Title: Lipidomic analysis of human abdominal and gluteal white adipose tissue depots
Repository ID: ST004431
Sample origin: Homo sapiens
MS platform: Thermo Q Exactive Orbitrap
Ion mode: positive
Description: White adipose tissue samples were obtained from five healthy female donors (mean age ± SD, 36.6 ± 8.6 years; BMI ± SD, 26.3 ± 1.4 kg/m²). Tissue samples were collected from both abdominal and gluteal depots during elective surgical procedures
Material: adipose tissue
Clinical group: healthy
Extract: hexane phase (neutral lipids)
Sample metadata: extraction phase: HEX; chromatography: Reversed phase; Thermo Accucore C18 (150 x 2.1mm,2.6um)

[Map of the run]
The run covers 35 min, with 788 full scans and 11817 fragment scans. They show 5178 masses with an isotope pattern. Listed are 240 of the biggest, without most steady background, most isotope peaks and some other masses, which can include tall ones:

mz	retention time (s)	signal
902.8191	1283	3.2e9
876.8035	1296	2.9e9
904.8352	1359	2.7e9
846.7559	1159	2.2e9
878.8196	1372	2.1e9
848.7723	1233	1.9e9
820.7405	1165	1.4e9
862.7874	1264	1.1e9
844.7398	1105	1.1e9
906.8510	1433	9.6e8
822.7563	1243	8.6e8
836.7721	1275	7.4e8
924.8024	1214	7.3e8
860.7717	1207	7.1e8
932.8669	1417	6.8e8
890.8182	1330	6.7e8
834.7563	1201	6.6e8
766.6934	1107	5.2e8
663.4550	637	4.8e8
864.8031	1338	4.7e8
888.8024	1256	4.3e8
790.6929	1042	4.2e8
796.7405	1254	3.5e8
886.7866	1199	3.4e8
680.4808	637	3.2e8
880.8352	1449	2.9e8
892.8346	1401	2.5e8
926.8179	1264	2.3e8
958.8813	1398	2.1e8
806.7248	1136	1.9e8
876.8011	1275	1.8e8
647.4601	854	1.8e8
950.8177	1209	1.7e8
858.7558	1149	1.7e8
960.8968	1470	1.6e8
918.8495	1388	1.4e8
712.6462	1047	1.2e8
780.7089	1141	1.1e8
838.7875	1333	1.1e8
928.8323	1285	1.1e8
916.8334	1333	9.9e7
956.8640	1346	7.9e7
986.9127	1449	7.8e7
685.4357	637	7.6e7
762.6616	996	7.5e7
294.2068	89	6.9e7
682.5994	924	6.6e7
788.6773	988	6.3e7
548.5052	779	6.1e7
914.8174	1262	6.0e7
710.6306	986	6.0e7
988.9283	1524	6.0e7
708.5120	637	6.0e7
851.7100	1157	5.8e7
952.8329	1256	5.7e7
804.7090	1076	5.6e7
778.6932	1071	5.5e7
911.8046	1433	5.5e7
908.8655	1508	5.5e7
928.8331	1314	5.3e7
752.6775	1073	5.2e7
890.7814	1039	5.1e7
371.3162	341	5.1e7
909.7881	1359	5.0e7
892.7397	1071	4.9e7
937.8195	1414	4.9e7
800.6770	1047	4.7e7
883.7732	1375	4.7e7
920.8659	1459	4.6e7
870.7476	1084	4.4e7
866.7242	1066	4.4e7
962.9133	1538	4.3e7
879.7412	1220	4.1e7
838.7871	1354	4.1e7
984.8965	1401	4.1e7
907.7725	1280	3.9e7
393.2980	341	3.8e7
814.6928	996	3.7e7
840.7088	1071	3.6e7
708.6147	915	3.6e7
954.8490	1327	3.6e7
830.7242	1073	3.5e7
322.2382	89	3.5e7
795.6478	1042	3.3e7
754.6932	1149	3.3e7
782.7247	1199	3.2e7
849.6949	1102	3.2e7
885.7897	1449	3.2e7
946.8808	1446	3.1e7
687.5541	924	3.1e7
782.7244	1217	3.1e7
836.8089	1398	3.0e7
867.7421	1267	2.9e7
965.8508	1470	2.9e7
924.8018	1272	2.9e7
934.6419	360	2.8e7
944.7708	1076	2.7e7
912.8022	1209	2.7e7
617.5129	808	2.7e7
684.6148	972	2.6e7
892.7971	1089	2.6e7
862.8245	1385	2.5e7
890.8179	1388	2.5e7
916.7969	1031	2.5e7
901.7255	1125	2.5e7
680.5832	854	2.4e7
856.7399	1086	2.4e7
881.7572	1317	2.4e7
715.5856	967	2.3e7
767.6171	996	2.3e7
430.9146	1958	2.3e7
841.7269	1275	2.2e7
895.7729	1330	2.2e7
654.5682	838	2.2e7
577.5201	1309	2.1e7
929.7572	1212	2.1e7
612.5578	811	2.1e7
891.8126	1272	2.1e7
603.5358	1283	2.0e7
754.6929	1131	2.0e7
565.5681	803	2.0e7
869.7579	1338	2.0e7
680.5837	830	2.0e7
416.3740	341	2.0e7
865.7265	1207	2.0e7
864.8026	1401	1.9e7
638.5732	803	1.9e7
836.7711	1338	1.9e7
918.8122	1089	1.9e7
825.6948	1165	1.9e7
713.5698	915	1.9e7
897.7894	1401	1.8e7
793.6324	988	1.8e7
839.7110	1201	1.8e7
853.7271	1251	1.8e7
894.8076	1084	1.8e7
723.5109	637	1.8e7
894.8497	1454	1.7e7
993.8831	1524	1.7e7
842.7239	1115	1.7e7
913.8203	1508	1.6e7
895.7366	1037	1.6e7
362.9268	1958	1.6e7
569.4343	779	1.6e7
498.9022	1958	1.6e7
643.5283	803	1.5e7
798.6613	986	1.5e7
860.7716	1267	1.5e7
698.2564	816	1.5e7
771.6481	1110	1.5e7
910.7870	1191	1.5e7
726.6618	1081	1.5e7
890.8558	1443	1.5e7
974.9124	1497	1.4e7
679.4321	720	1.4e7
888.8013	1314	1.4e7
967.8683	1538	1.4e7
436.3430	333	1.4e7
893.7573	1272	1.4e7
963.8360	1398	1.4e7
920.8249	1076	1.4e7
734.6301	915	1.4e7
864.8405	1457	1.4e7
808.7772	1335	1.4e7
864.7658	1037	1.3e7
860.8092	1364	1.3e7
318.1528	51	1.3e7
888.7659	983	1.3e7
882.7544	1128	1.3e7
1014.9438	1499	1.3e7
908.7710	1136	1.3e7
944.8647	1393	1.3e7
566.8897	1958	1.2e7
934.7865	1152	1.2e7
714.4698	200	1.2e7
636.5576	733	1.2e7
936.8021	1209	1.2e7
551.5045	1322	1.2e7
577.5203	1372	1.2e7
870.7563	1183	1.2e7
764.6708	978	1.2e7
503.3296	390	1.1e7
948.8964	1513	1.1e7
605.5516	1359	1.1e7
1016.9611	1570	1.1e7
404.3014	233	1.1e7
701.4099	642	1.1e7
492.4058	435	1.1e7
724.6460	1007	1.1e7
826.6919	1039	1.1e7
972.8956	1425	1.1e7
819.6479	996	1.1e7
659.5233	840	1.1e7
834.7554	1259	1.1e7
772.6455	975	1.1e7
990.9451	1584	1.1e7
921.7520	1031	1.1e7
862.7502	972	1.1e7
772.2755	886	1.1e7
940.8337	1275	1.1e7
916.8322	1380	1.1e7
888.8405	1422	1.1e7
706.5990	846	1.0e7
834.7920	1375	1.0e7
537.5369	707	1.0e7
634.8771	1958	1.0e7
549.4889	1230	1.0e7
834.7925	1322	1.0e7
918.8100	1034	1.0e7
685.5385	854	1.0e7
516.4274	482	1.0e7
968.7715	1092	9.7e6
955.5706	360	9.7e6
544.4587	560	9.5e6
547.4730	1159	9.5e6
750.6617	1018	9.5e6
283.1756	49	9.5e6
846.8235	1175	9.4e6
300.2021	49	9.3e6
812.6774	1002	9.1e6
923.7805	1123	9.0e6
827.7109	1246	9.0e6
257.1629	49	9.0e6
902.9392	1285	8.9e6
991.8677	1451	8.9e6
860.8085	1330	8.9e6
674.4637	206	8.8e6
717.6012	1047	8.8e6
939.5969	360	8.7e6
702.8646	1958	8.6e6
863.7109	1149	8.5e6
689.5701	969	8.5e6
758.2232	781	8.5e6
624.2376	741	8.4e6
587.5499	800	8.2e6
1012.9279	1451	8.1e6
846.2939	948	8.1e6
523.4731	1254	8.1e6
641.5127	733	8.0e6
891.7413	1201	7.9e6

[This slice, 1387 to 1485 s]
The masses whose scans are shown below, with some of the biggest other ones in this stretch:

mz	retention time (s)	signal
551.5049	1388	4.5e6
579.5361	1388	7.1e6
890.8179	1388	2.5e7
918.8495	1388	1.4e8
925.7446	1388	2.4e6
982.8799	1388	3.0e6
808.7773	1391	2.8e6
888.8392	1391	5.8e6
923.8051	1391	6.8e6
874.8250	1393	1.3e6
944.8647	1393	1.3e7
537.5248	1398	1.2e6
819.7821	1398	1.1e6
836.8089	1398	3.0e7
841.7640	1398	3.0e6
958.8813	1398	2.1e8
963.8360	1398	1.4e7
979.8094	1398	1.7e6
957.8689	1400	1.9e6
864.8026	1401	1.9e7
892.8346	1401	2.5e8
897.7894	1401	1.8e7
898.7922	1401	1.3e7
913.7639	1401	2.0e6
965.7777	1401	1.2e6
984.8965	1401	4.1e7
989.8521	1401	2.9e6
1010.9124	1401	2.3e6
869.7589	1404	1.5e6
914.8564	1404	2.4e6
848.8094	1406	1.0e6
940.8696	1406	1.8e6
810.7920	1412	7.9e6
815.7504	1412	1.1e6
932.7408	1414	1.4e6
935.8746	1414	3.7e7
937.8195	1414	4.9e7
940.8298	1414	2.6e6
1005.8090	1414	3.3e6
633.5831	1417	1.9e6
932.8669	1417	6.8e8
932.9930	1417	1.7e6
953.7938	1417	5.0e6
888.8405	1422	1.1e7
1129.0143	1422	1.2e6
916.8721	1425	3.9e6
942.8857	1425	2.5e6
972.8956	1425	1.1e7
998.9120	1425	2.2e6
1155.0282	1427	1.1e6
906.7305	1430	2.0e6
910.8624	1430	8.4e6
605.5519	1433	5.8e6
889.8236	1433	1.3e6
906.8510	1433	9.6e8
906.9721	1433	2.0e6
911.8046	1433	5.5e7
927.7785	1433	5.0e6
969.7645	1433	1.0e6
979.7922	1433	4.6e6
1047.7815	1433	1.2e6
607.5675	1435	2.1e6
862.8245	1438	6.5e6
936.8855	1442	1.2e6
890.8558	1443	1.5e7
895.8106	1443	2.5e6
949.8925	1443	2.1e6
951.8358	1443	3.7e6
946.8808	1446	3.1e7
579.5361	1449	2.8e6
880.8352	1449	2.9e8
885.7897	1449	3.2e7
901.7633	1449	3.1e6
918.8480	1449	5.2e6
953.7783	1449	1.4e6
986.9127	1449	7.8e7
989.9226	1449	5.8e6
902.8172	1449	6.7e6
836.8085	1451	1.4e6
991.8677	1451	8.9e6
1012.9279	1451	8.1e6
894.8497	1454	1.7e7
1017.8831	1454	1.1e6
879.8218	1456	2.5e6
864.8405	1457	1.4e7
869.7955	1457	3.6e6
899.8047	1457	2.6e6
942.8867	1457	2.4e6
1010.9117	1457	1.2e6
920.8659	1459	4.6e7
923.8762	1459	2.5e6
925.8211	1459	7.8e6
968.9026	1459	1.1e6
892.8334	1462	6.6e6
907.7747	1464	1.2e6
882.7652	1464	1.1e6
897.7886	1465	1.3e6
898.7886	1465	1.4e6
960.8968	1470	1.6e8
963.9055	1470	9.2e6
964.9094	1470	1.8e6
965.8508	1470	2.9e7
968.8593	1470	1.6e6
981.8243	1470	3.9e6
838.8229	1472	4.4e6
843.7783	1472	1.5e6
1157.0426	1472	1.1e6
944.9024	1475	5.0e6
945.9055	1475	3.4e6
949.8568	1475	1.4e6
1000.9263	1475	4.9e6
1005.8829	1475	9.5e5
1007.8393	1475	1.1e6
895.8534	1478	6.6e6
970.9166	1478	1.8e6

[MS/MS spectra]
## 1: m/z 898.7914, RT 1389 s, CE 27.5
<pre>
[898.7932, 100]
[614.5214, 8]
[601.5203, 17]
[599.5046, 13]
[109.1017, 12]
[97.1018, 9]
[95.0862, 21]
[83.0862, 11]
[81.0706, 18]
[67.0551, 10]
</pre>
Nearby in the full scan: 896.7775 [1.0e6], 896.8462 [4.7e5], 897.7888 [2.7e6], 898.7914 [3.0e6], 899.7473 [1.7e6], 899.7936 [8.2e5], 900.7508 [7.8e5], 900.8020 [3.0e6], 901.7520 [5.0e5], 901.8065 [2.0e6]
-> Ion formula probably C56H106NaO6+.

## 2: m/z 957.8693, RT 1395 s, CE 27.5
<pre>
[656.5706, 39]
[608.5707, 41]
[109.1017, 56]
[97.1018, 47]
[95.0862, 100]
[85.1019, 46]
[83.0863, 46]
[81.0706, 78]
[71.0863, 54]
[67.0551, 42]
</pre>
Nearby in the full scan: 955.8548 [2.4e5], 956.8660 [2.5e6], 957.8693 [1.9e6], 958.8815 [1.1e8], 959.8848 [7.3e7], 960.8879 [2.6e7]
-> Ion formula probably C61H114NO6+.

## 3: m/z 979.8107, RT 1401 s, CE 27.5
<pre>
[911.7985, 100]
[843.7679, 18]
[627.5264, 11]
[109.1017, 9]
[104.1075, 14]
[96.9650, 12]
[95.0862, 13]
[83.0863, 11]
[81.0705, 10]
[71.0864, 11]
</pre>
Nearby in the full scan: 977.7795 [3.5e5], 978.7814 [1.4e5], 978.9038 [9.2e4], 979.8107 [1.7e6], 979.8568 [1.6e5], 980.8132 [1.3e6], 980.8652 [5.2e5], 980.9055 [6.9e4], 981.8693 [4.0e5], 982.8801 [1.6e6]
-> Composition C61H112KO6+; not identified further. Another ion of the same compound would help confirm this.

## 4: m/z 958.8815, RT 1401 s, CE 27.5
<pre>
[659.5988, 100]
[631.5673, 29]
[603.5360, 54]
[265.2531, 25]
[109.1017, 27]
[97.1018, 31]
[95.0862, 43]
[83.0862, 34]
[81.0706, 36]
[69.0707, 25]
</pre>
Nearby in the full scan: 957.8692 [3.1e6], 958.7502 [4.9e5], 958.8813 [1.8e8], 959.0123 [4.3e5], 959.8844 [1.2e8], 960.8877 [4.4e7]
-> Comes out with scan 3, and the two masses fit one molecule, C61H112O6, as [M+K]+ there and [M+NH4]+ here. [M+NH4]+ of TG 58:3, C61H112O6 (rule-based lipid annotation).
Assigned peaks: 659.5988: C43H79O4+; 631.5673: C41H75O4+; 603.5360: C39H71O4+; 265.2531: C18H33O+; 109.1017: C8H13+; 97.1018: C7H13+; 95.0862: C7H11+; 83.0862: C6H11+; 81.0706: C6H9+; 69.0707: C5H9+

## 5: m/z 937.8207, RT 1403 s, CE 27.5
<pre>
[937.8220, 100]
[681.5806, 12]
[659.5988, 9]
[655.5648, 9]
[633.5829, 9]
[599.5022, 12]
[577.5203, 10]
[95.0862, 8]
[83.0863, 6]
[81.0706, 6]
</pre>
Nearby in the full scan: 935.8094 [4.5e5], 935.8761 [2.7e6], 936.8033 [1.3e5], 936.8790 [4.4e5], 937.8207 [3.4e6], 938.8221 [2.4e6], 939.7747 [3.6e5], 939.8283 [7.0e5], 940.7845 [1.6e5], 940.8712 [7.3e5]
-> Ion formula probably C59H110NaO6+.
Assigned peaks: 937.8220: C59H110NaO6+ (precursor); 681.5806: C43H78NaO4+; 655.5648: C41H76NaO4+; 599.5022: C37H68NaO4+; 95.0862: C7H11+; 83.0863: C6H11+; 81.0706: C6H9+

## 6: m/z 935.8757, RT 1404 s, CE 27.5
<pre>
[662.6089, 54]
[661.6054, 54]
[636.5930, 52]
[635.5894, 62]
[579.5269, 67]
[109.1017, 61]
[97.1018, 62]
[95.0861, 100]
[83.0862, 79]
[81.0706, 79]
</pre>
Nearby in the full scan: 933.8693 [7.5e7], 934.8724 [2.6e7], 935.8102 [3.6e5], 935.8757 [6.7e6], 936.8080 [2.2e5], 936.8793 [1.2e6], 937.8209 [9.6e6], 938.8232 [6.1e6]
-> Ion formula probably C58H115N2O6+. Another ion of the same compound would help confirm this.
Assigned peaks: 661.6054: C42H79NO4+•; 109.1017: C8H13+; 97.1018: C7H13+; 95.0861: C7H11+; 83.0862: C6H11+; 81.0706: C6H9+

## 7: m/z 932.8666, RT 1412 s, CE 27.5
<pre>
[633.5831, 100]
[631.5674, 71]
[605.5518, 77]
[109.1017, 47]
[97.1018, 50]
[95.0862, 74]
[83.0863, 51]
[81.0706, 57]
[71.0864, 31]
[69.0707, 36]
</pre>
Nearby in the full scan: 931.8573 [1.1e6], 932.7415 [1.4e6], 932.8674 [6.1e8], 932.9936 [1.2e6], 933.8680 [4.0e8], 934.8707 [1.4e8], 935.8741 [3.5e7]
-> Appears at about the same time as scan 5, and together they fit one molecule, C59H110O6, as [M+Na]+ there and [M+NH4]+ here. Level 3: TG 56:2 | C59H110O6 | [M+NH4]+.
Assigned peaks: 633.5831: C41H77O4+; 631.5674: C41H75O4+; 605.5518: C39H73O4+; 109.1017: C8H13+; 97.1018: C7H13+; 95.0862: C7H11+; 83.0863: C6H11+; 81.0706: C6H9+; 71.0864: C5H11+; 69.0707: C5H9+

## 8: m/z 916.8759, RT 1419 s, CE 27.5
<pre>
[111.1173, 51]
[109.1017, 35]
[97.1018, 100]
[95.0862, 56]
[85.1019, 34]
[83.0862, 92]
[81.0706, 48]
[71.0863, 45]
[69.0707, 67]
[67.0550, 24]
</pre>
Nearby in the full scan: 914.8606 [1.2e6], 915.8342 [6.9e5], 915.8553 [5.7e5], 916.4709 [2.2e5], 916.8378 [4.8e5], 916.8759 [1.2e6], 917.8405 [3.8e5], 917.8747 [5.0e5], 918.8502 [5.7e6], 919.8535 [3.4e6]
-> Ion formula probably C59H114NO5+.
Assigned peaks: 111.1173: C8H15+; 109.1017: C8H13+; 97.1018: C7H13+; 95.0862: C7H11+; 85.1019: C6H13+; 83.0862: C6H11+; 81.0706: C6H9+; 71.0863: C5H11+; 69.0707: C5H9+; 67.0550: C5H7+

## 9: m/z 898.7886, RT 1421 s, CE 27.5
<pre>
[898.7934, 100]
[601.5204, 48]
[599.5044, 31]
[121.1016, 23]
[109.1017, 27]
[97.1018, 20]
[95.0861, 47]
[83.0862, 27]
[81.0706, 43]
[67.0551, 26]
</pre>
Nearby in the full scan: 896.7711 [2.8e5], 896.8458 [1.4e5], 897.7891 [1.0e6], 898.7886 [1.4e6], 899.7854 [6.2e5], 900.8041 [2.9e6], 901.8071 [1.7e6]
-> Likely formula C57H100O6 ([M+NH4]+, ion C57H104NO6+). Likely class: Glycerolipids.
Assigned peaks: 898.7934: C57H104NO6+ (precursor); 601.5204: C39H69O4+; 599.5044: C39H67O4+; 109.1017: C8H13+; 97.1018: C7H13+; 95.0861: C7H11+; 83.0862: C6H11+; 81.0706: C6H9+; 67.0551: C5H7+

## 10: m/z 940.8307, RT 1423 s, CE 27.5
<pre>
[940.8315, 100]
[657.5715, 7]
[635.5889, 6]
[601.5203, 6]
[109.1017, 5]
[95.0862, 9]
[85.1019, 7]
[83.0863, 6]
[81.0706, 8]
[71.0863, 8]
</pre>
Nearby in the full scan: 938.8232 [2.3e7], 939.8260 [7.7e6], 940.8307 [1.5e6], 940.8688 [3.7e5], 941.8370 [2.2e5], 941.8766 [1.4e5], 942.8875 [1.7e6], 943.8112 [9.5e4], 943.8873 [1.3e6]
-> Composition C58H111NNaO6+; not identified further. Another ion of the same compound would help confirm this.
Assigned peaks: 940.8315: C58H111NNaO6+ (precursor); 109.1017: C8H13+; 95.0862: C7H11+; 85.1019: C6H13+; 83.0863: C6H11+; 81.0706: C6H9+; 71.0863: C5H11+

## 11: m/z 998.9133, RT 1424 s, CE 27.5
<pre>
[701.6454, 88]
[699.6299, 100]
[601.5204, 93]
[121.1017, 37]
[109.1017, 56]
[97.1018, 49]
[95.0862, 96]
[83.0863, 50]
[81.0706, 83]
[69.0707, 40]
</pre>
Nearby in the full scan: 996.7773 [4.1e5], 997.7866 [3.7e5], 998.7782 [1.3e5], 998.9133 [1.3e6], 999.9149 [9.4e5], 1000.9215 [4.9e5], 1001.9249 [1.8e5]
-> [M+NH4]+ of TG 61:4, C64H116O6 (rule-based lipid annotation). Only the total of carbons and double bonds is known.
Assigned peaks: 701.6454: C46H85O4+; 699.6299: C46H83O4+; 601.5204: C39H69O4+; 109.1017: C8H13+; 97.1018: C7H13+; 95.0862: C7H11+; 83.0863: C6H11+; 81.0706: C6H9+; 69.0707: C5H9+

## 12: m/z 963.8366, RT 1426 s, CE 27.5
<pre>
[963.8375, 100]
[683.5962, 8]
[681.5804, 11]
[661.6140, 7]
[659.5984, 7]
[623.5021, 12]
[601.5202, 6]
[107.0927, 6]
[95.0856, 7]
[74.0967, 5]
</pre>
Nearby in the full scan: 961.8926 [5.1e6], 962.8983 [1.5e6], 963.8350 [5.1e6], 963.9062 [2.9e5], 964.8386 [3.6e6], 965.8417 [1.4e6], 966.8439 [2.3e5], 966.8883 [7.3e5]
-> This mass peaks at the same time as that of scan 4, and together they fit one molecule, C61H112O6, as [M+NH4]+ there and [M+Na]+ here. The ion is then C61H112NaO6+.
Assigned peaks: 963.8375: C61H112NaO6+ (precursor); 683.5962: C43H80NaO4+; 681.5804: C43H78NaO4+; 623.5021: C39H68NaO4+; 95.0856: C7H11+

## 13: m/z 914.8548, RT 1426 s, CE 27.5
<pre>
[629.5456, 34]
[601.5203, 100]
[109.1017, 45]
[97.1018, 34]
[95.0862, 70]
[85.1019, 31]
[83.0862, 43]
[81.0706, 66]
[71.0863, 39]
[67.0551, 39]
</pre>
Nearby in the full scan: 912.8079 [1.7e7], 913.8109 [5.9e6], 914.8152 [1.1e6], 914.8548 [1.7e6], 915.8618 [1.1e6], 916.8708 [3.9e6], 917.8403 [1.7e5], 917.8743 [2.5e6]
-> Composition C59H112NO5+; not identified further. Another ion of the same compound would help confirm this.
Assigned peaks: 601.5203: C39H69O4+; 109.1017: C8H13+; 97.1018: C7H13+; 95.0862: C7H11+; 85.1019: C6H13+; 83.0862: C6H11+; 81.0706: C6H9+; 71.0863: C5H11+; 67.0551: C5H7+

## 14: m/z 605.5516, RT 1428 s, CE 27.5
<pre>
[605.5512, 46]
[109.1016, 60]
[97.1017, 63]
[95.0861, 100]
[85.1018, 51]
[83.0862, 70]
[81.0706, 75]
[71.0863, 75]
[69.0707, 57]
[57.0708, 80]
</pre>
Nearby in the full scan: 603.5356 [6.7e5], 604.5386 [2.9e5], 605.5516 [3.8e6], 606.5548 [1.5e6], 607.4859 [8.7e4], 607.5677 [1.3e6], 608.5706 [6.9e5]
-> Composition C39H73O4+; not identified further.
Assigned peaks: 605.5512: C39H73O4+ (precursor); 109.1016: C8H13+; 97.1017: C7H13+; 95.0861: C7H11+; 85.1018: C6H13+; 83.0862: C6H11+; 81.0706: C6H9+; 71.0863: C5H11+; 69.0707: C5H9+; 57.0708: C4H9+

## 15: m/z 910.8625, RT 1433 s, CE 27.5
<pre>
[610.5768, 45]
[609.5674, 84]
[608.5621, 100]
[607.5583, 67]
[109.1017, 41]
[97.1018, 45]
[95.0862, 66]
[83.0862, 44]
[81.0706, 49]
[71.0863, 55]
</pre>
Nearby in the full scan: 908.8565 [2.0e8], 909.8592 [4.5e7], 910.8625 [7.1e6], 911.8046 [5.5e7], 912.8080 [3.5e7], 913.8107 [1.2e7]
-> Small ions: 109.1017 C8H13+, 97.1018 C7H13+, 95.0862 C7H11+, 83.0862 C6H11+, 81.0706 C6H9+, 71.0863 C5H11+.

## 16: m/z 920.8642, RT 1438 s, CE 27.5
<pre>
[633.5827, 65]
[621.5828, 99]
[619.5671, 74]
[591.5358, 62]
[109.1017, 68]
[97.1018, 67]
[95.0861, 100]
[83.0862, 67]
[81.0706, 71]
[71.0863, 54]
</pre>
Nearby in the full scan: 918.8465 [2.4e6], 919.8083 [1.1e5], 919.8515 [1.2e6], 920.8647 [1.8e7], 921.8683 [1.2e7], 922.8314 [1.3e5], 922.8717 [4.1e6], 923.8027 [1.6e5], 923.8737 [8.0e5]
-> Level 3: TG 55:1 | C58H110O6 | [M+NH4]+.
Assigned peaks: 633.5827: C41H77O4+; 621.5828: C40H77O4+; 619.5671: C40H75O4+; 591.5358: C38H71O4+; 109.1017: C8H13+; 97.1018: C7H13+; 95.0861: C7H11+; 83.0862: C6H11+; 81.0706: C6H9+; 71.0863: C5H11+

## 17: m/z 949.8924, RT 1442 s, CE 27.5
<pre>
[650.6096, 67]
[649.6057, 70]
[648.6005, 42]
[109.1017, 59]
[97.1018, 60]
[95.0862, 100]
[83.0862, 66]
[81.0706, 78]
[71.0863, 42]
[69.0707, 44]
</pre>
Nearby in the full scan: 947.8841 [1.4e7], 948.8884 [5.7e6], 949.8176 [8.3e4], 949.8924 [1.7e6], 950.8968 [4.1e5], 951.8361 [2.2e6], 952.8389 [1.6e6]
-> Composition C59H117N2O6+; not identified further. Another ion of the same compound would help confirm this.
Assigned peaks: 650.6096: C41H80NO4+; 109.1017: C8H13+; 97.1018: C7H13+; 95.0862: C7H11+; 83.0862: C6H11+; 81.0706: C6H9+; 71.0863: C5H11+; 69.0707: C5H9+

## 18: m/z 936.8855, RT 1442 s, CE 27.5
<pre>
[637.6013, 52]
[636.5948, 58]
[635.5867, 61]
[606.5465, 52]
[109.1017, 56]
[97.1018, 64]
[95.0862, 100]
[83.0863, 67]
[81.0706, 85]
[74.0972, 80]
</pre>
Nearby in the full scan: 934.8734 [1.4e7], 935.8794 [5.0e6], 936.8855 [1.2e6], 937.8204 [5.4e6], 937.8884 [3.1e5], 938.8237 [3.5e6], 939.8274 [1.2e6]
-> Small ions: 109.1017 C8H13+, 97.1018 C7H13+, 95.0862 C7H11+, 83.0863 C6H11+, 81.0706 C6H9+, 74.0972 C4H12N+.

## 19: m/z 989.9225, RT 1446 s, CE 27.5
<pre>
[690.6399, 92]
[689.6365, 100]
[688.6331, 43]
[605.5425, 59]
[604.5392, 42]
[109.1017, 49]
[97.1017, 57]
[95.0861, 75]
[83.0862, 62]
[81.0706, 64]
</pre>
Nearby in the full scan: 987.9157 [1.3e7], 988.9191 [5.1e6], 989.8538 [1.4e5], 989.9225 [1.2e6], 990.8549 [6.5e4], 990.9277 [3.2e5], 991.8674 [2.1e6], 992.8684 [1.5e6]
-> Composition C62H121N2O6+; not identified further. Another ion of the same compound would help confirm this.
Assigned peaks: 689.6365: C44H83NO4+•; 605.5425: C38H71NO4+•; 109.1017: C8H13+; 97.1017: C7H13+; 95.0861: C7H11+; 83.0862: C6H11+; 81.0706: C6H9+

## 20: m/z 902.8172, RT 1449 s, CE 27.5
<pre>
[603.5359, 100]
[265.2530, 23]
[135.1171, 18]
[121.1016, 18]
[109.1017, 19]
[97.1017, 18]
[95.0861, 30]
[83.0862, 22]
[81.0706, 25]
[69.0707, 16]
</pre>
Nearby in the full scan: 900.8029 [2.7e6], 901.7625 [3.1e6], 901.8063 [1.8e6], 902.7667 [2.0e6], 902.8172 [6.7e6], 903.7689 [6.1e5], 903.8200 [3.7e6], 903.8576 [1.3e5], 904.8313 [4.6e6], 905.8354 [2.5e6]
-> Composition C55H109NNaO6+; not identified further. Another ion of the same compound would help confirm this.
Assigned peaks: 603.5359: C37H72NaO4+; 265.2530: C18H33O+; 109.1017: C8H13+; 97.1017: C7H13+; 95.0861: C7H11+; 83.0862: C6H11+; 81.0706: C6H9+; 69.0707: C5H9+

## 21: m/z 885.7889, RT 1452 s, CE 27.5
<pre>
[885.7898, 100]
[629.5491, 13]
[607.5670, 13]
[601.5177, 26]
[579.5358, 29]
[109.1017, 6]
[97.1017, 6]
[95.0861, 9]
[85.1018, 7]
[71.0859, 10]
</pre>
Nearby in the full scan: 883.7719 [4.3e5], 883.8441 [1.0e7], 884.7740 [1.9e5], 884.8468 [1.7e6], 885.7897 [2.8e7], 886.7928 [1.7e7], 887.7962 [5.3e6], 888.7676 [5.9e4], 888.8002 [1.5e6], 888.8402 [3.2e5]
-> Likely formula C55H106O6 ([M+Na]+, ion C55H106NaO6+).
Assigned peaks: 885.7898: C55H106NaO6+ (precursor); 629.5491: C39H74NaO4+; 601.5177: C37H70NaO4+; 109.1017: C8H13+; 97.1017: C7H13+; 95.0861: C7H11+; 85.1018: C6H13+; 71.0859: C5H11+

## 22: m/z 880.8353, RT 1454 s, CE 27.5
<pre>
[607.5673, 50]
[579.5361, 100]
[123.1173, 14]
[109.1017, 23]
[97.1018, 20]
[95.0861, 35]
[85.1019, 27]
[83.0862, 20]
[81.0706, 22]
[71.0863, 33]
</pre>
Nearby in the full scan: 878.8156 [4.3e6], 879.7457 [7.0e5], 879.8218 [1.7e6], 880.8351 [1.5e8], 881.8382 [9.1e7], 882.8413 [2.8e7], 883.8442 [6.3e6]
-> Elutes with scan 21, and together they fit one molecule, C55H106O6, as [M+Na]+ there and [M+NH4]+ here. triacylglycerol; TG 52:0; C55H106O6; [M+NH4]+.
Assigned peaks: 607.5673: C39H75O4+; 579.5361: C37H71O4+; 109.1017: C8H13+; 97.1018: C7H13+; 95.0861: C7H11+; 85.1019: C6H13+; 83.0862: C6H11+; 81.0706: C6H9+; 71.0863: C5H11+

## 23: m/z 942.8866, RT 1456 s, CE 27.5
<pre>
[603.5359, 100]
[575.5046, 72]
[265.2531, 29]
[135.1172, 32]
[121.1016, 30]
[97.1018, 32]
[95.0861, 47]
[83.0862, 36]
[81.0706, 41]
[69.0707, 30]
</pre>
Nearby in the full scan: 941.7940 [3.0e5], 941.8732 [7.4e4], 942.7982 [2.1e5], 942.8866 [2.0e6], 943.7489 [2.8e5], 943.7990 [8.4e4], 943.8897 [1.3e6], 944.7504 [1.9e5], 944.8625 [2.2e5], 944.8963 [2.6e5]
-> Composition C61H116NO5+; not identified further. Another ion of the same compound would help confirm this.
Assigned peaks: 603.5359: C39H71O4+; 575.5046: C37H67O4+; 265.2531: C18H33O+; 97.1018: C7H13+; 95.0861: C7H11+; 83.0862: C6H11+; 81.0706: C6H9+; 69.0707: C5H9+

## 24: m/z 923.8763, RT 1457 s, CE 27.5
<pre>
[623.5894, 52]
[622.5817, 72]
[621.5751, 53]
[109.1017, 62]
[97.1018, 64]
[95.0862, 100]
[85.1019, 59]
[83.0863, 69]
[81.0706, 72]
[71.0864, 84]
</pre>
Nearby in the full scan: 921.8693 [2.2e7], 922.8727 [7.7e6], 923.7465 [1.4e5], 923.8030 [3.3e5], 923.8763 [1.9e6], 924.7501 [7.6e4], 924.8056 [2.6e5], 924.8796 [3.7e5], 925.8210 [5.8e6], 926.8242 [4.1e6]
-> Composition C57H115N2O6+; not identified further. Another ion of the same compound would help confirm this.
Assigned peaks: 622.5817: C39H76NO4+; 109.1017: C8H13+; 97.1018: C7H13+; 95.0862: C7H11+; 85.1019: C6H13+; 83.0863: C6H11+; 81.0706: C6H9+; 71.0864: C5H11+

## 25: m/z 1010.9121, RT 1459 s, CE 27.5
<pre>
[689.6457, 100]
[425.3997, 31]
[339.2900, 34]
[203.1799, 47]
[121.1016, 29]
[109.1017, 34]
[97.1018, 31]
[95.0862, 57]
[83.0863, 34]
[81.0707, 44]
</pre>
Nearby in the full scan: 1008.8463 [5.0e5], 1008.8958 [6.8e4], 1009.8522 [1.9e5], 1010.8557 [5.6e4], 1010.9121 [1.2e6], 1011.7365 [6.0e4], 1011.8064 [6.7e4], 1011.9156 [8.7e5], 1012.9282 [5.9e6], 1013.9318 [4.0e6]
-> Level 3: TG 62:5 | C65H116O6 | [M+NH4]+.
Assigned peaks: 689.6457: C45H85O4+; 425.3997: C27H53O3+; 339.2900: C21H39O3+; 203.1799: C15H23+; 109.1017: C8H13+; 97.1018: C7H13+; 95.0862: C7H11+; 83.0863: C6H11+; 81.0707: C6H9+

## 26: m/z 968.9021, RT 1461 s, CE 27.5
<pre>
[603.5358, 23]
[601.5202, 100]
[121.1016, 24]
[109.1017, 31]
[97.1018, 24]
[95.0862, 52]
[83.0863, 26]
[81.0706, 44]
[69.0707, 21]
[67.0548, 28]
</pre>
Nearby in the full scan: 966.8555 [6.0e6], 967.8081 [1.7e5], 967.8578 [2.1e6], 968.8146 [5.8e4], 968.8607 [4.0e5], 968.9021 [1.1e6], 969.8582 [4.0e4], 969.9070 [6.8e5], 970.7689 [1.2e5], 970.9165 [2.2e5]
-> Composition C63H118NO5+; not identified further. Another ion of the same compound would help confirm this.
Assigned peaks: 603.5358: C39H71O4+; 601.5202: C39H69O4+; 109.1017: C8H13+; 97.1018: C7H13+; 95.0862: C7H11+; 83.0863: C6H11+; 81.0706: C6H9+; 69.0707: C5H9+; 67.0548: C5H7+

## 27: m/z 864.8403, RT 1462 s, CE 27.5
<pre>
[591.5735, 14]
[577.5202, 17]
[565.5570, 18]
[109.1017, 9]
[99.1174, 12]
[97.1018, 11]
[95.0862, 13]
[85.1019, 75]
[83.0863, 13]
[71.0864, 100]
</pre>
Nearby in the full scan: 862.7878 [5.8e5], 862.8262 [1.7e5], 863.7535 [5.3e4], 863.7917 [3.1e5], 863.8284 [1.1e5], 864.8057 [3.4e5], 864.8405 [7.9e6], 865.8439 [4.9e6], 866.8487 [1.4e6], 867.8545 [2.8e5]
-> Ion formula probably C55H110NO5+.
Assigned peaks: 591.5735: C39H75O3+; 565.5570: C37H73O3+; 109.1017: C8H13+; 99.1174: C7H15+; 97.1018: C7H13+; 95.0862: C7H11+; 85.1019: C6H13+; 83.0863: C6H11+; 71.0864: C5H11+

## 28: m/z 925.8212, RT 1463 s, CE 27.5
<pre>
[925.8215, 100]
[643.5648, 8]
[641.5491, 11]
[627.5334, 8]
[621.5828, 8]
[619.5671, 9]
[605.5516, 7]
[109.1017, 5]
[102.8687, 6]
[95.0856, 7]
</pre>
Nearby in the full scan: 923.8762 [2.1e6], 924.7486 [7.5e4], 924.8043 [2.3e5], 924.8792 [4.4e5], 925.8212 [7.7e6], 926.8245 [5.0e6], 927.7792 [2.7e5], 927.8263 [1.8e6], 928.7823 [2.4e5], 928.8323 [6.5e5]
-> This mass peaks at the same time as that of scan 16, and the two masses fit one molecule, C58H110O6, as [M+NH4]+ there and [M+Na]+ here. The ion is then C58H110NaO6+.
Assigned peaks: 925.8215: C58H110NaO6+ (precursor); 643.5648: C40H76NaO4+; 641.5491: C40H74NaO4+; 627.5334: C39H72NaO4+; 109.1017: C8H13+; 95.0856: C7H11+

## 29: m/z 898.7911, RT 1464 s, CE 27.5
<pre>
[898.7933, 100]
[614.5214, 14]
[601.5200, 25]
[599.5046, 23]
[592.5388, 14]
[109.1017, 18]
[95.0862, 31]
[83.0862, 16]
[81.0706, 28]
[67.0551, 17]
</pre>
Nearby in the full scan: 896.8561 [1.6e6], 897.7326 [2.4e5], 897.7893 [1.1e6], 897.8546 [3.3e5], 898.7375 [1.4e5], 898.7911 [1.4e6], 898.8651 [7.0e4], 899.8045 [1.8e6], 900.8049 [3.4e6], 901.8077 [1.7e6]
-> Ion formula probably C56H106NaO6+.

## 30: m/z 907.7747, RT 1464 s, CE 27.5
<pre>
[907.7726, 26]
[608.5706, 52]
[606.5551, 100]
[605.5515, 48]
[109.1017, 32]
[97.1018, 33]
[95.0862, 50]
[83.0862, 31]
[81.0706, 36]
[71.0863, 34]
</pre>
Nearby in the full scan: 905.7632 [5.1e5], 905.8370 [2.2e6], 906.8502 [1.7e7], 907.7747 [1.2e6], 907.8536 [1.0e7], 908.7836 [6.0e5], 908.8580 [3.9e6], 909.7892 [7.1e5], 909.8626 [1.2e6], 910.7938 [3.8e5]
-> Composition C57H104NaO6+; not identified further. A better scan would help confirm this. The spectrum may be mixed.
Assigned peaks: 907.7726: C57H104NaO6+ (precursor); 109.1017: C8H13+; 97.1018: C7H13+; 95.0862: C7H11+; 83.0862: C6H11+; 81.0706: C6H9+; 71.0863: C5H11+

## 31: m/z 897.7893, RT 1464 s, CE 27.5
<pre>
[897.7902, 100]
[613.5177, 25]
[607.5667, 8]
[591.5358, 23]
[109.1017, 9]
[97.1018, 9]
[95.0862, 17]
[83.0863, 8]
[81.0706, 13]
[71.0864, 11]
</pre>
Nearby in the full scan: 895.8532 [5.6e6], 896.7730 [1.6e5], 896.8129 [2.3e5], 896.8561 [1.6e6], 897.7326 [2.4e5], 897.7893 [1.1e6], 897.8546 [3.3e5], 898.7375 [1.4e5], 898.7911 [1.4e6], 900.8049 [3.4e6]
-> Ion formula probably C56H106NaO6+.
Assigned peaks: 897.7902: C56H106NaO6+ (precursor); 613.5177: C38H70NaO4+; 109.1017: C8H13+; 97.1018: C7H13+; 95.0862: C7H11+; 83.0863: C6H11+; 81.0706: C6H9+; 71.0864: C5H11+

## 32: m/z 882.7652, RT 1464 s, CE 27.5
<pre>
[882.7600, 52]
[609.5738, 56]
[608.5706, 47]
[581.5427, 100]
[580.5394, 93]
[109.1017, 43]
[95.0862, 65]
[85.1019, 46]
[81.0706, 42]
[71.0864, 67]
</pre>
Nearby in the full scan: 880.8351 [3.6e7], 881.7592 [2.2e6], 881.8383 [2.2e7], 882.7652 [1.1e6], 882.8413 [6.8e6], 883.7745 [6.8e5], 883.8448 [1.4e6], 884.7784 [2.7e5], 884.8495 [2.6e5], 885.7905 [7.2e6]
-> Small ions: 109.1017 C8H13+, 95.0862 C7H11+, 85.1019 C6H13+, 81.0706 C6H9+, 71.0864 C5H11+. The spectrum may be mixed.

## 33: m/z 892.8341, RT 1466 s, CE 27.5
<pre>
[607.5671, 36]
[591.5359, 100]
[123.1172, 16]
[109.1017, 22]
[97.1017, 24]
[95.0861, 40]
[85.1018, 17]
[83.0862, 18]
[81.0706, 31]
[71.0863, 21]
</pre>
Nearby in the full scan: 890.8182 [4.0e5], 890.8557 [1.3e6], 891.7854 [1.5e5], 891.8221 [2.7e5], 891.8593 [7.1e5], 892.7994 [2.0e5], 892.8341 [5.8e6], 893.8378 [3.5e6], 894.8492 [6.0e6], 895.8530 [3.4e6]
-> Lipid: TG 53:1 (C56H106O6, [M+NH4]+).
Assigned peaks: 607.5671: C39H75O4+; 591.5359: C38H71O4+; 109.1017: C8H13+; 97.1017: C7H13+; 95.0861: C7H11+; 85.1018: C6H13+; 83.0862: C6H11+; 81.0706: C6H9+; 71.0863: C5H11+

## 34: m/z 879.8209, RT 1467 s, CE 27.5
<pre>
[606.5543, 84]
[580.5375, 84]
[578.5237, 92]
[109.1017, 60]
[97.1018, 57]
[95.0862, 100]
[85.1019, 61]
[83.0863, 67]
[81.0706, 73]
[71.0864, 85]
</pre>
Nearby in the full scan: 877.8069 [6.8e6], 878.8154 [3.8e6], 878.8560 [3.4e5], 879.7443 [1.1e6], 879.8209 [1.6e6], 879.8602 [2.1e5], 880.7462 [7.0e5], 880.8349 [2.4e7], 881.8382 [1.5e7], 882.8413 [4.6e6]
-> Small ions: 109.1017 C8H13+, 97.1018 C7H13+, 95.0862 C7H11+, 85.1019 C6H13+, 83.0863 C6H11+, 81.0706 C6H9+, 71.0864 C5H11+.

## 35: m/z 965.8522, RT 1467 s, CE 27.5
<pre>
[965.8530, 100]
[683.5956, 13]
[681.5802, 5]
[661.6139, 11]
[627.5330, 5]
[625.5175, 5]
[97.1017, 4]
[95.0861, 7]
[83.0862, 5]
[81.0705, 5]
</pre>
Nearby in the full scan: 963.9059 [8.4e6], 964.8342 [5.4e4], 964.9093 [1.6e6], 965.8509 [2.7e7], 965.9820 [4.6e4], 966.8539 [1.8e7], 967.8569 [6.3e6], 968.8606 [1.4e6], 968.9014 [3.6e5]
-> Composition C61H114NaO6+; not identified further.
Assigned peaks: 965.8530: C61H114NaO6+ (precursor); 681.5802: C43H78NaO4+; 627.5330: C39H72NaO4+; 625.5175: C39H70NaO4+; 97.1017: C7H13+; 95.0861: C7H11+; 83.0862: C6H11+; 81.0705: C6H9+

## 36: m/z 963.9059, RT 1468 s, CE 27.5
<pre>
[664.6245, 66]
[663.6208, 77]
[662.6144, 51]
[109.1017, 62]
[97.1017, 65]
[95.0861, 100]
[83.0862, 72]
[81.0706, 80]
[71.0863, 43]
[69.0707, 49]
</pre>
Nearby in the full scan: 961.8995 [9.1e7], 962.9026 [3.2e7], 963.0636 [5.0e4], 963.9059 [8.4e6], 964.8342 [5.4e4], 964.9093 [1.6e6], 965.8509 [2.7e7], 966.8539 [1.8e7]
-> Composition C60H119N2O6+; not identified further. Another ion of the same compound would help confirm this.
Assigned peaks: 109.1017: C8H13+; 97.1017: C7H13+; 95.0861: C7H11+; 83.0862: C6H11+; 81.0706: C6H9+; 71.0863: C5H11+; 69.0707: C5H9+

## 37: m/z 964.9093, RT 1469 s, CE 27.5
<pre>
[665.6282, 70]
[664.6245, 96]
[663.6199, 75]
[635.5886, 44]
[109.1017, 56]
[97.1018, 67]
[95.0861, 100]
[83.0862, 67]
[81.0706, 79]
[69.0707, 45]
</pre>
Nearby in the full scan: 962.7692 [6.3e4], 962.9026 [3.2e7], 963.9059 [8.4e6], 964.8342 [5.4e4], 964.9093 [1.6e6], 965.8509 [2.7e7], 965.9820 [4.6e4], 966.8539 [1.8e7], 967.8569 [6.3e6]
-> Small ions: 109.1017 C8H13+, 97.1018 C7H13+, 95.0861 C7H11+, 83.0862 C6H11+, 81.0706 C6H9+, 69.0707 C5H9+.

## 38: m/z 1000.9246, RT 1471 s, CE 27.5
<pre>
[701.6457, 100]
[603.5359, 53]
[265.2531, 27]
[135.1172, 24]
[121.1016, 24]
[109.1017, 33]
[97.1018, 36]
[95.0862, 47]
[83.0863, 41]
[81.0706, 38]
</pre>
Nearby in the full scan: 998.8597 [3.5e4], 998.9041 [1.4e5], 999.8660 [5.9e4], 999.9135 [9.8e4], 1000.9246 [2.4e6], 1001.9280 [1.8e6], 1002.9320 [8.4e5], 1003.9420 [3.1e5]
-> [M+NH4]+ of TG 61:3, C64H118O6 (rule-based lipid annotation).
Assigned peaks: 701.6457: C46H85O4+; 603.5359: C39H71O4+; 265.2531: C18H33O+; 109.1017: C8H13+; 97.1018: C7H13+; 95.0862: C7H11+; 83.0863: C6H11+; 81.0706: C6H9+

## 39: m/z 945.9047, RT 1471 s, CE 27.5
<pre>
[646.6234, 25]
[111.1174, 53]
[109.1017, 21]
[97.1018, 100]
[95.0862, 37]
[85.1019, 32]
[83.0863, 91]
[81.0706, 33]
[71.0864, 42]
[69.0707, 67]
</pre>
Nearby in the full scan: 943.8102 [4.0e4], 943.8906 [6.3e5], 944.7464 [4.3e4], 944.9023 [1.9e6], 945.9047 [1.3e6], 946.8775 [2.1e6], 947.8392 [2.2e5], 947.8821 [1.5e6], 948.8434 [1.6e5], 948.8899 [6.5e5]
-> Ion formula probably C61H118NO5+.

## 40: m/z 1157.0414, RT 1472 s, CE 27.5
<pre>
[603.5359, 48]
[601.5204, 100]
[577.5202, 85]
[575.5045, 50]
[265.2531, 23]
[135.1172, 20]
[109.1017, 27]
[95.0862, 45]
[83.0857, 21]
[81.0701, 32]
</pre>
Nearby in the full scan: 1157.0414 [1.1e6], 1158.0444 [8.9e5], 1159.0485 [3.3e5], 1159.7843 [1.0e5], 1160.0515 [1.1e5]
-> Likely formula C73H134O8 ([M+NH4]+, ion C73H138NO8+). Some main peaks are unassigned, so the spectrum may be mixed.

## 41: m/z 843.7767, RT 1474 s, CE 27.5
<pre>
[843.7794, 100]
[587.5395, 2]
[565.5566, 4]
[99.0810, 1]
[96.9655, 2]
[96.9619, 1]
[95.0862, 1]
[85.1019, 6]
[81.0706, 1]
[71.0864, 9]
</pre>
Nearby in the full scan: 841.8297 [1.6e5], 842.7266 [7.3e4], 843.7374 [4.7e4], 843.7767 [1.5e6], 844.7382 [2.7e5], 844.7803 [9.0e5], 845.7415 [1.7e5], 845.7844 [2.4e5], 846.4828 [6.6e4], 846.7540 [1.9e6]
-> Likely formula C53H104O5 ([M+Na]+, ion C53H104NaO5+).
Assigned peaks: 843.7794: C53H104NaO5+ (precursor); 587.5395: C37H72NaO3+; 565.5566: C37H73O3+; 99.0810: C6H11O+; 95.0862: C7H11+; 85.1019: C6H13+; 81.0706: C6H9+; 71.0864: C5H11+

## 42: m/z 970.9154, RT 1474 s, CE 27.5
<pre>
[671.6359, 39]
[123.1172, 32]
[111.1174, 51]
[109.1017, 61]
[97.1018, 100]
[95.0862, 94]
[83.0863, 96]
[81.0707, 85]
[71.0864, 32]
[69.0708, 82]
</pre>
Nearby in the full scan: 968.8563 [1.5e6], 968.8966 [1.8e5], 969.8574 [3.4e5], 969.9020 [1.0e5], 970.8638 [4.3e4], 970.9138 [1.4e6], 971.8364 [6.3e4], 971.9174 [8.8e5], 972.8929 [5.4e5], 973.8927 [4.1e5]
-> Ion formula probably C63H120NO5+.
Assigned peaks: 671.6359: C45H83O3+; 111.1174: C8H15+; 109.1017: C8H13+; 97.1018: C7H13+; 95.0862: C7H11+; 83.0863: C6H11+; 81.0707: C6H9+; 71.0864: C5H11+; 69.0708: C5H9+

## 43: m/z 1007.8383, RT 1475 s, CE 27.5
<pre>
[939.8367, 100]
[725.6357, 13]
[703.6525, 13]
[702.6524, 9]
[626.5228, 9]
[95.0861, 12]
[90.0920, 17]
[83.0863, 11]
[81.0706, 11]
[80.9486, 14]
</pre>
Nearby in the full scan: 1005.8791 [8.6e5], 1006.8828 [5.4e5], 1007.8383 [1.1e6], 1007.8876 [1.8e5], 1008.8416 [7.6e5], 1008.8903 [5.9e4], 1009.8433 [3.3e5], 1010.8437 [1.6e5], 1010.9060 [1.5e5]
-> Ion formula probably C63H116KO6+. Another ion of the same compound would help confirm this.

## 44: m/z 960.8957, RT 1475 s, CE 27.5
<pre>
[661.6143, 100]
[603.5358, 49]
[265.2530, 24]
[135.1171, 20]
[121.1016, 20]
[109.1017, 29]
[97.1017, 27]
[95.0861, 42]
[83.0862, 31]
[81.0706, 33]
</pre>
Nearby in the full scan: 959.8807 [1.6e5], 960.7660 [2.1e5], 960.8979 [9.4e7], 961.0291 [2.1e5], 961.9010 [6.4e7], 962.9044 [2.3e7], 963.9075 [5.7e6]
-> Elutes with scan 35, and together they fit one molecule, C61H114O6, as [M+Na]+ there and [M+NH4]+ here. Lipid: TG 58:2 (C61H114O6, [M+NH4]+).
Assigned peaks: 661.6143: C43H81O4+; 603.5358: C39H71O4+; 265.2530: C18H33O+; 109.1017: C8H13+; 97.1017: C7H13+; 95.0861: C7H11+; 83.0862: C6H11+; 81.0706: C6H9+

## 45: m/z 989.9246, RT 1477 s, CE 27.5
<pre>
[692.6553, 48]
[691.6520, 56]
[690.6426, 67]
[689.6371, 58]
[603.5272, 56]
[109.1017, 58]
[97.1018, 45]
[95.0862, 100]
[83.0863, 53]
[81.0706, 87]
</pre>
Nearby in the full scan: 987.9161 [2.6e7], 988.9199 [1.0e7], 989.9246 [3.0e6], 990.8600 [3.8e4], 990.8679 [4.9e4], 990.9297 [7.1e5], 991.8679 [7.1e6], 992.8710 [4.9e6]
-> Composition C62H121N2O6+; not identified further. Another ion of the same compound would help confirm this.
Assigned peaks: 690.6426: C44H84NO4+; 689.6371: C44H83NO4+•; 603.5272: C38H69NO4+•; 109.1017: C8H13+; 97.1018: C7H13+; 95.0862: C7H11+; 83.0863: C6H11+; 81.0706: C6H9+

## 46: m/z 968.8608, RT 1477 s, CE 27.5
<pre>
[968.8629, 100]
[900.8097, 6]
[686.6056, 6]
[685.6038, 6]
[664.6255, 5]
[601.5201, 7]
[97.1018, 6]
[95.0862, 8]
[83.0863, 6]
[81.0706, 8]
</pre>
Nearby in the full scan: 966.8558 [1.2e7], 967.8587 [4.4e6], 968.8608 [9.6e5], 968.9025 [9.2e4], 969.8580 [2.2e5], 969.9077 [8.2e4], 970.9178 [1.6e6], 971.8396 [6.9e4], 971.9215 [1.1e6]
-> Composition C60H115NNaO6+; not identified further. Another ion of the same compound would help confirm this.
Assigned peaks: 968.8629: C60H115NNaO6+ (precursor); 97.1018: C7H13+; 95.0862: C7H11+; 83.0863: C6H11+; 81.0706: C6H9+

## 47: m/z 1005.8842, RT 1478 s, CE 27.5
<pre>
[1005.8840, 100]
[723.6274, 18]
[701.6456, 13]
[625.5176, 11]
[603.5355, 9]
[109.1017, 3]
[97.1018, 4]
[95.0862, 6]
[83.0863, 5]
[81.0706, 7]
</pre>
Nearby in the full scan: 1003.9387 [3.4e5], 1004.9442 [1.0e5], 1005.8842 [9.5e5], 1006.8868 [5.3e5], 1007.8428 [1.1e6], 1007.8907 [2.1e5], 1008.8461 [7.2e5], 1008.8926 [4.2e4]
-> Appears at about the same time as scan 38, and together they fit one molecule, C64H118O6, as [M+NH4]+ there and [M+Na]+ here. So this ion is probably C64H118NaO6+.
Assigned peaks: 1005.8840: C64H118NaO6+ (precursor); 723.6274: C46H84NaO4+; 625.5176: C39H70NaO4+; 109.1017: C8H13+; 97.1018: C7H13+; 95.0862: C7H11+; 83.0863: C6H11+; 81.0706: C6H9+

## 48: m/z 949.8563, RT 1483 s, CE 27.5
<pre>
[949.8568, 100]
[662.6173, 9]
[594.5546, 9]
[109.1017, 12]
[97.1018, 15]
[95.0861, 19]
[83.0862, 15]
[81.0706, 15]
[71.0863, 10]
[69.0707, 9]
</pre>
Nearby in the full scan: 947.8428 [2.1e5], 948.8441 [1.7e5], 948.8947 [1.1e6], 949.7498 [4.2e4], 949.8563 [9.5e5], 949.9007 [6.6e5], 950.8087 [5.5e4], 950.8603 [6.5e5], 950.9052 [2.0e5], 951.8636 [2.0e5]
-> Ion formula probably C61H114NaO5+.
Assigned peaks: 949.8568: C61H114NaO5+ (precursor); 109.1017: C8H13+; 97.1018: C7H13+; 95.0861: C7H11+; 83.0862: C6H11+; 81.0706: C6H9+; 71.0863: C5H11+; 69.0707: C5H9+

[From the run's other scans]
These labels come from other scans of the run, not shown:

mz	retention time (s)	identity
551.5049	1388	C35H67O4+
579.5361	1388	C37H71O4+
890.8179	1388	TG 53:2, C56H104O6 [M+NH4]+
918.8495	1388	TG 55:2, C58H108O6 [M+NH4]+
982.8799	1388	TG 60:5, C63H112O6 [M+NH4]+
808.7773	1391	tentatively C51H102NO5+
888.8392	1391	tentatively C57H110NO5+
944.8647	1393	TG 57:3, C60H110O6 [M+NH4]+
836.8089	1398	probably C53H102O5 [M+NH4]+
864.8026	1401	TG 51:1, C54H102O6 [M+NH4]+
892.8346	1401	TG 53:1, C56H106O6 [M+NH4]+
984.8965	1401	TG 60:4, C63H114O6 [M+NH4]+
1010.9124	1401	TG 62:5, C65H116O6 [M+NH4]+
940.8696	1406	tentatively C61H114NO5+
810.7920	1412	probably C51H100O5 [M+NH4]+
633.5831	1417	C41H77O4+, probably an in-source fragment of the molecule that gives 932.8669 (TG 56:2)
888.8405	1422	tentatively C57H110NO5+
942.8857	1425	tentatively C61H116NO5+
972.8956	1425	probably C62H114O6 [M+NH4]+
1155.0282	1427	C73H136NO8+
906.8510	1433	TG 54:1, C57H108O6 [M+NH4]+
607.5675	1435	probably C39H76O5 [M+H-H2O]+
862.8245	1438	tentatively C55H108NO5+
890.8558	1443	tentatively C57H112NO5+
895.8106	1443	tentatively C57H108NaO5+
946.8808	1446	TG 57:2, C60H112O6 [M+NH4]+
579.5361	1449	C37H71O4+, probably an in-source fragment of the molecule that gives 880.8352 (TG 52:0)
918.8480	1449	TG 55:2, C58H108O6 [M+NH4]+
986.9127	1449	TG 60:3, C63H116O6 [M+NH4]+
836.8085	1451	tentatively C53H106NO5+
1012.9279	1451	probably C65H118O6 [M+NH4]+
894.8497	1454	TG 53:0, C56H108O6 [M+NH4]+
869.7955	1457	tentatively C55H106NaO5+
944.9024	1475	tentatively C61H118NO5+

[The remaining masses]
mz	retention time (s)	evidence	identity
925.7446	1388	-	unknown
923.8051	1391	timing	probably [M+Na]+ of the molecule that gives 918.8495 (TG 55:2)
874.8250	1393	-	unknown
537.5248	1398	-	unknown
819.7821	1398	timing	probably [M+H]+ of the molecule that gives 836.8089 (C53H102O5)
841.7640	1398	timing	probably [M+Na]+ of the molecule that gives 836.8089 (C53H102O5)
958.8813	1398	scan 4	TG 58:3, C61H112O6 [M+NH4]+
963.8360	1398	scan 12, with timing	probably [M+Na]+ of the molecule that gives 958.8813 (TG 58:3)
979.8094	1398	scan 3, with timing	probably [M+K]+ of the molecule that gives 958.8813 (TG 58:3)
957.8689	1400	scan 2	perhaps an isotope peak of C61H114NO6+
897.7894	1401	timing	probably [M+Na]+ of the molecule that gives 892.8346 (TG 53:1)
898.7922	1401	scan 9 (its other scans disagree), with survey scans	probably an isotope peak of 897.7894, and not the ion that its scan alone suggests
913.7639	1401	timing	probably [M+K]+ of the molecule that gives 892.8346 (TG 53:1)
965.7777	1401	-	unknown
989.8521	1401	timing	probably [M+Na]+ of the molecule that gives 984.8965 (TG 60:4)
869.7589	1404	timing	probably [M+Na]+ of the molecule that gives 864.8026 (TG 51:1)
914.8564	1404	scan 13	probably C59H112NO5+
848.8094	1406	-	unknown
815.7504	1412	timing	probably [M+Na]+ of the molecule that gives 810.7920 (C51H100O5)
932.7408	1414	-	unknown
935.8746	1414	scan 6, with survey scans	probably an isotope peak of 932.8669, and not the ion that its scan alone suggests
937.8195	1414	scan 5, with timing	probably [M+Na]+ of the molecule that gives 932.8669 (TG 56:2)
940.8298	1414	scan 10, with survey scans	probably an isotope peak of 937.8195, and not the ion that its scan alone suggests
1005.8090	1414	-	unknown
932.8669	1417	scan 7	TG 56:2, C59H110O6 [M+NH4]+
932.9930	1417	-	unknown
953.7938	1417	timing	probably [M+K]+ of the molecule that gives 932.8669 (TG 56:2)
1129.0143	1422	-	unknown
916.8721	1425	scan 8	tentatively C59H114NO5+
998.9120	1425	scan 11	TG 61:4, C64H116O6 [M+NH4]+
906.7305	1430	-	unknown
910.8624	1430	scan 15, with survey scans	probably an isotope peak of 906.8510
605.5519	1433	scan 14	C39H73O4+
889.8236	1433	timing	probably [M+H]+ of the molecule that gives 906.8510 (TG 54:1)
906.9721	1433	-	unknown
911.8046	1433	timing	probably [M+Na]+ of the molecule that gives 906.8510 (TG 54:1)
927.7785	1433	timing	probably [M+K]+ of the molecule that gives 906.8510 (TG 54:1)
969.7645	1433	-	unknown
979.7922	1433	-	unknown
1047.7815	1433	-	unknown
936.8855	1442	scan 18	unknown
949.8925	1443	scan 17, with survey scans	probably an isotope peak of 946.8808, and not the ion that its scan alone suggests
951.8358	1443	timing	probably [M+Na]+ of the molecule that gives 946.8808 (TG 57:2)
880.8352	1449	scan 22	TG 52:0, C55H106O6 [M+NH4]+
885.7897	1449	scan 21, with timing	probably [M+Na]+ of the molecule that gives 880.8352 (TG 52:0)
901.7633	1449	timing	probably [M+K]+ of the molecule that gives 880.8352 (TG 52:0)
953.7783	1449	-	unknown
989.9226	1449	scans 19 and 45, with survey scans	probably an isotope peak of 986.9127, and not the ion that its scan alone suggests
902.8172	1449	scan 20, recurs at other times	probably C55H109NNaO6+ (perhaps background, or a peak's tail)
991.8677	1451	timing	probably [M+Na]+ of the molecule that gives 986.9127 (TG 60:3)
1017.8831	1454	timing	probably [M+Na]+ of the molecule that gives 1012.9279 (C65H118O6)
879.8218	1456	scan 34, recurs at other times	unknown (perhaps background, or a peak's tail)
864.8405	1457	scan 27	tentatively C55H110NO5+
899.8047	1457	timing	probably [M+Na]+ of the molecule that gives 894.8497 (TG 53:0)
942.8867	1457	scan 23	probably C61H116NO5+
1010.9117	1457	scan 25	TG 62:5, C65H116O6 [M+NH4]+
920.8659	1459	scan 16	TG 55:1, C58H110O6 [M+NH4]+
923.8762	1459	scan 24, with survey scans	probably an isotope peak of 920.8659, and not the ion that its scan alone suggests
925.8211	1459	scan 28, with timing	probably [M+Na]+ of the molecule that gives 920.8659 (TG 55:1)
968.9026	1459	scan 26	probably C63H118NO5+
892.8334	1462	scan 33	TG 53:1, C56H106O6 [M+NH4]+
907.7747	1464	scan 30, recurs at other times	probably C57H104NaO6+ (the spectrum may be mixed) (perhaps background, or a peak's tail)
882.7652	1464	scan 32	unknown
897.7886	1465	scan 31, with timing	probably [M+Na]+ of the molecule that gives 892.8334 (TG 53:1)
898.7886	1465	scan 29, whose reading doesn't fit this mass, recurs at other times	unknown (perhaps background, or a peak's tail)
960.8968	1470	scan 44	TG 58:2, C61H114O6 [M+NH4]+
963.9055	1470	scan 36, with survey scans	probably an isotope peak of 960.8968, and not the ion that its scan alone suggests
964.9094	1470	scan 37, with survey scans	probably an isotope peak of 960.8968
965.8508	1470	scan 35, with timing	probably [M+Na]+ of the molecule that gives 960.8968 (TG 58:2)
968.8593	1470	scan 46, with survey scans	probably an isotope peak of 965.8508, and not the ion that its scan alone suggests
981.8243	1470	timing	probably [M+K]+ of the molecule that gives 960.8968 (TG 58:2)
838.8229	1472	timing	probably [M+NH4]+ of the molecule that gives 843.7783 (C53H104O5)
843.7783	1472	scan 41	probably C53H104O5 [M+Na]+
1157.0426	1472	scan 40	probably C73H134O8 [M+NH4]+ (the spectrum may be mixed)
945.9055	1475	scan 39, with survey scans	probably an isotope peak of 944.9024
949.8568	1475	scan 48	tentatively C61H114NaO5+
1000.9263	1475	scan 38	TG 61:3, C64H118O6 [M+NH4]+
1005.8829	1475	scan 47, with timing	probably [M+Na]+ of the molecule that gives 1000.9263 (TG 61:3)
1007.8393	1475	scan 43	tentatively C63H116KO6+
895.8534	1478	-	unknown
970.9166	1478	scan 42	tentatively C63H120NO5+

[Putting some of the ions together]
- At 1388 s, 2 masses probably come from one molecule, TG 55:2 (C58H108O6): 918.8495 [M+NH4]+ and 923.8051 [M+Na]+.
- At 1398 s, 3 masses probably come from one molecule, TG 58:3 (C61H112O6): 958.8813 [M+NH4]+, 963.8360 [M+Na]+ and 979.8094 [M+K]+.
- At 1398 s, 3 masses probably come from one molecule, C53H102O5: 836.8089 [M+NH4]+, 819.7821 [M+H]+ and 841.7640 [M+Na]+.
- At 1401 s, 3 masses probably come from one molecule, TG 53:1 (C56H106O6): 892.8346 [M+NH4]+, 897.7894 [M+Na]+ and 913.7639 [M+K]+.
- At 1401 s, 2 masses probably come from one molecule, TG 60:4 (C63H114O6): 984.8965 [M+NH4]+ and 989.8521 [M+Na]+.
- At 1401 s, 2 masses probably come from one molecule, TG 51:1 (C54H102O6): 864.8026 [M+NH4]+ and 869.7589 [M+Na]+.
- At 1412 s, 2 masses probably come from one molecule, C51H100O5: 810.7920 [M+NH4]+ and 815.7504 [M+Na]+.
- At 1417 s, 4 masses probably come from one molecule, TG 56:2 (C59H110O6): 932.8669 [M+NH4]+, 937.8195 [M+Na]+, 953.7938 [M+K]+ and 633.5831 fragment.
- At 1433 s, 4 masses probably come from one molecule, TG 54:1 (C57H108O6): 906.8510 [M+NH4]+, 889.8236 [M+H]+, 911.8046 [M+Na]+ and 927.7785 [M+K]+.
- At 1446 s, 2 masses probably come from one molecule, TG 57:2 (C60H112O6): 946.8808 [M+NH4]+ and 951.8358 [M+Na]+.
- At 1449 s, 4 masses probably come from one molecule, TG 52:0 (C55H106O6): 880.8352 [M+NH4]+, 885.7897 [M+Na]+, 901.7633 [M+K]+ and 579.5361 fragment.
- At 1449 s, 2 masses probably come from one molecule, TG 60:3 (C63H116O6): 986.9127 [M+NH4]+ and 991.8677 [M+Na]+.
- At 1451 s, 2 masses probably come from one molecule, C65H118O6: 1012.9279 [M+NH4]+ and 1017.8831 [M+Na]+.
- At 1454 s, 2 masses probably come from one molecule, TG 53:0 (C56H108O6): 894.8497 [M+NH4]+ and 899.8047 [M+Na]+.
- At 1459 s, 2 masses probably come from one molecule, TG 55:1 (C58H110O6): 920.8659 [M+NH4]+ and 925.8211 [M+Na]+.
- At 1462 s, 2 masses probably come from one molecule, TG 53:1 (C56H106O6): 892.8334 [M+NH4]+ and 897.7886 [M+Na]+.
- At 1470 s, 3 masses probably come from one molecule, TG 58:2 (C61H114O6): 960.8968 [M+NH4]+, 965.8508 [M+Na]+ and 981.8243 [M+K]+.
- At 1472 s, 2 masses probably come from one molecule, C53H104O5: 843.7783 [M+Na]+ and 838.8229 [M+NH4]+.
- At 1475 s, 2 masses probably come from one molecule, TG 61:3 (C64H118O6): 1000.9263 [M+NH4]+ and 1005.8829 [M+Na]+.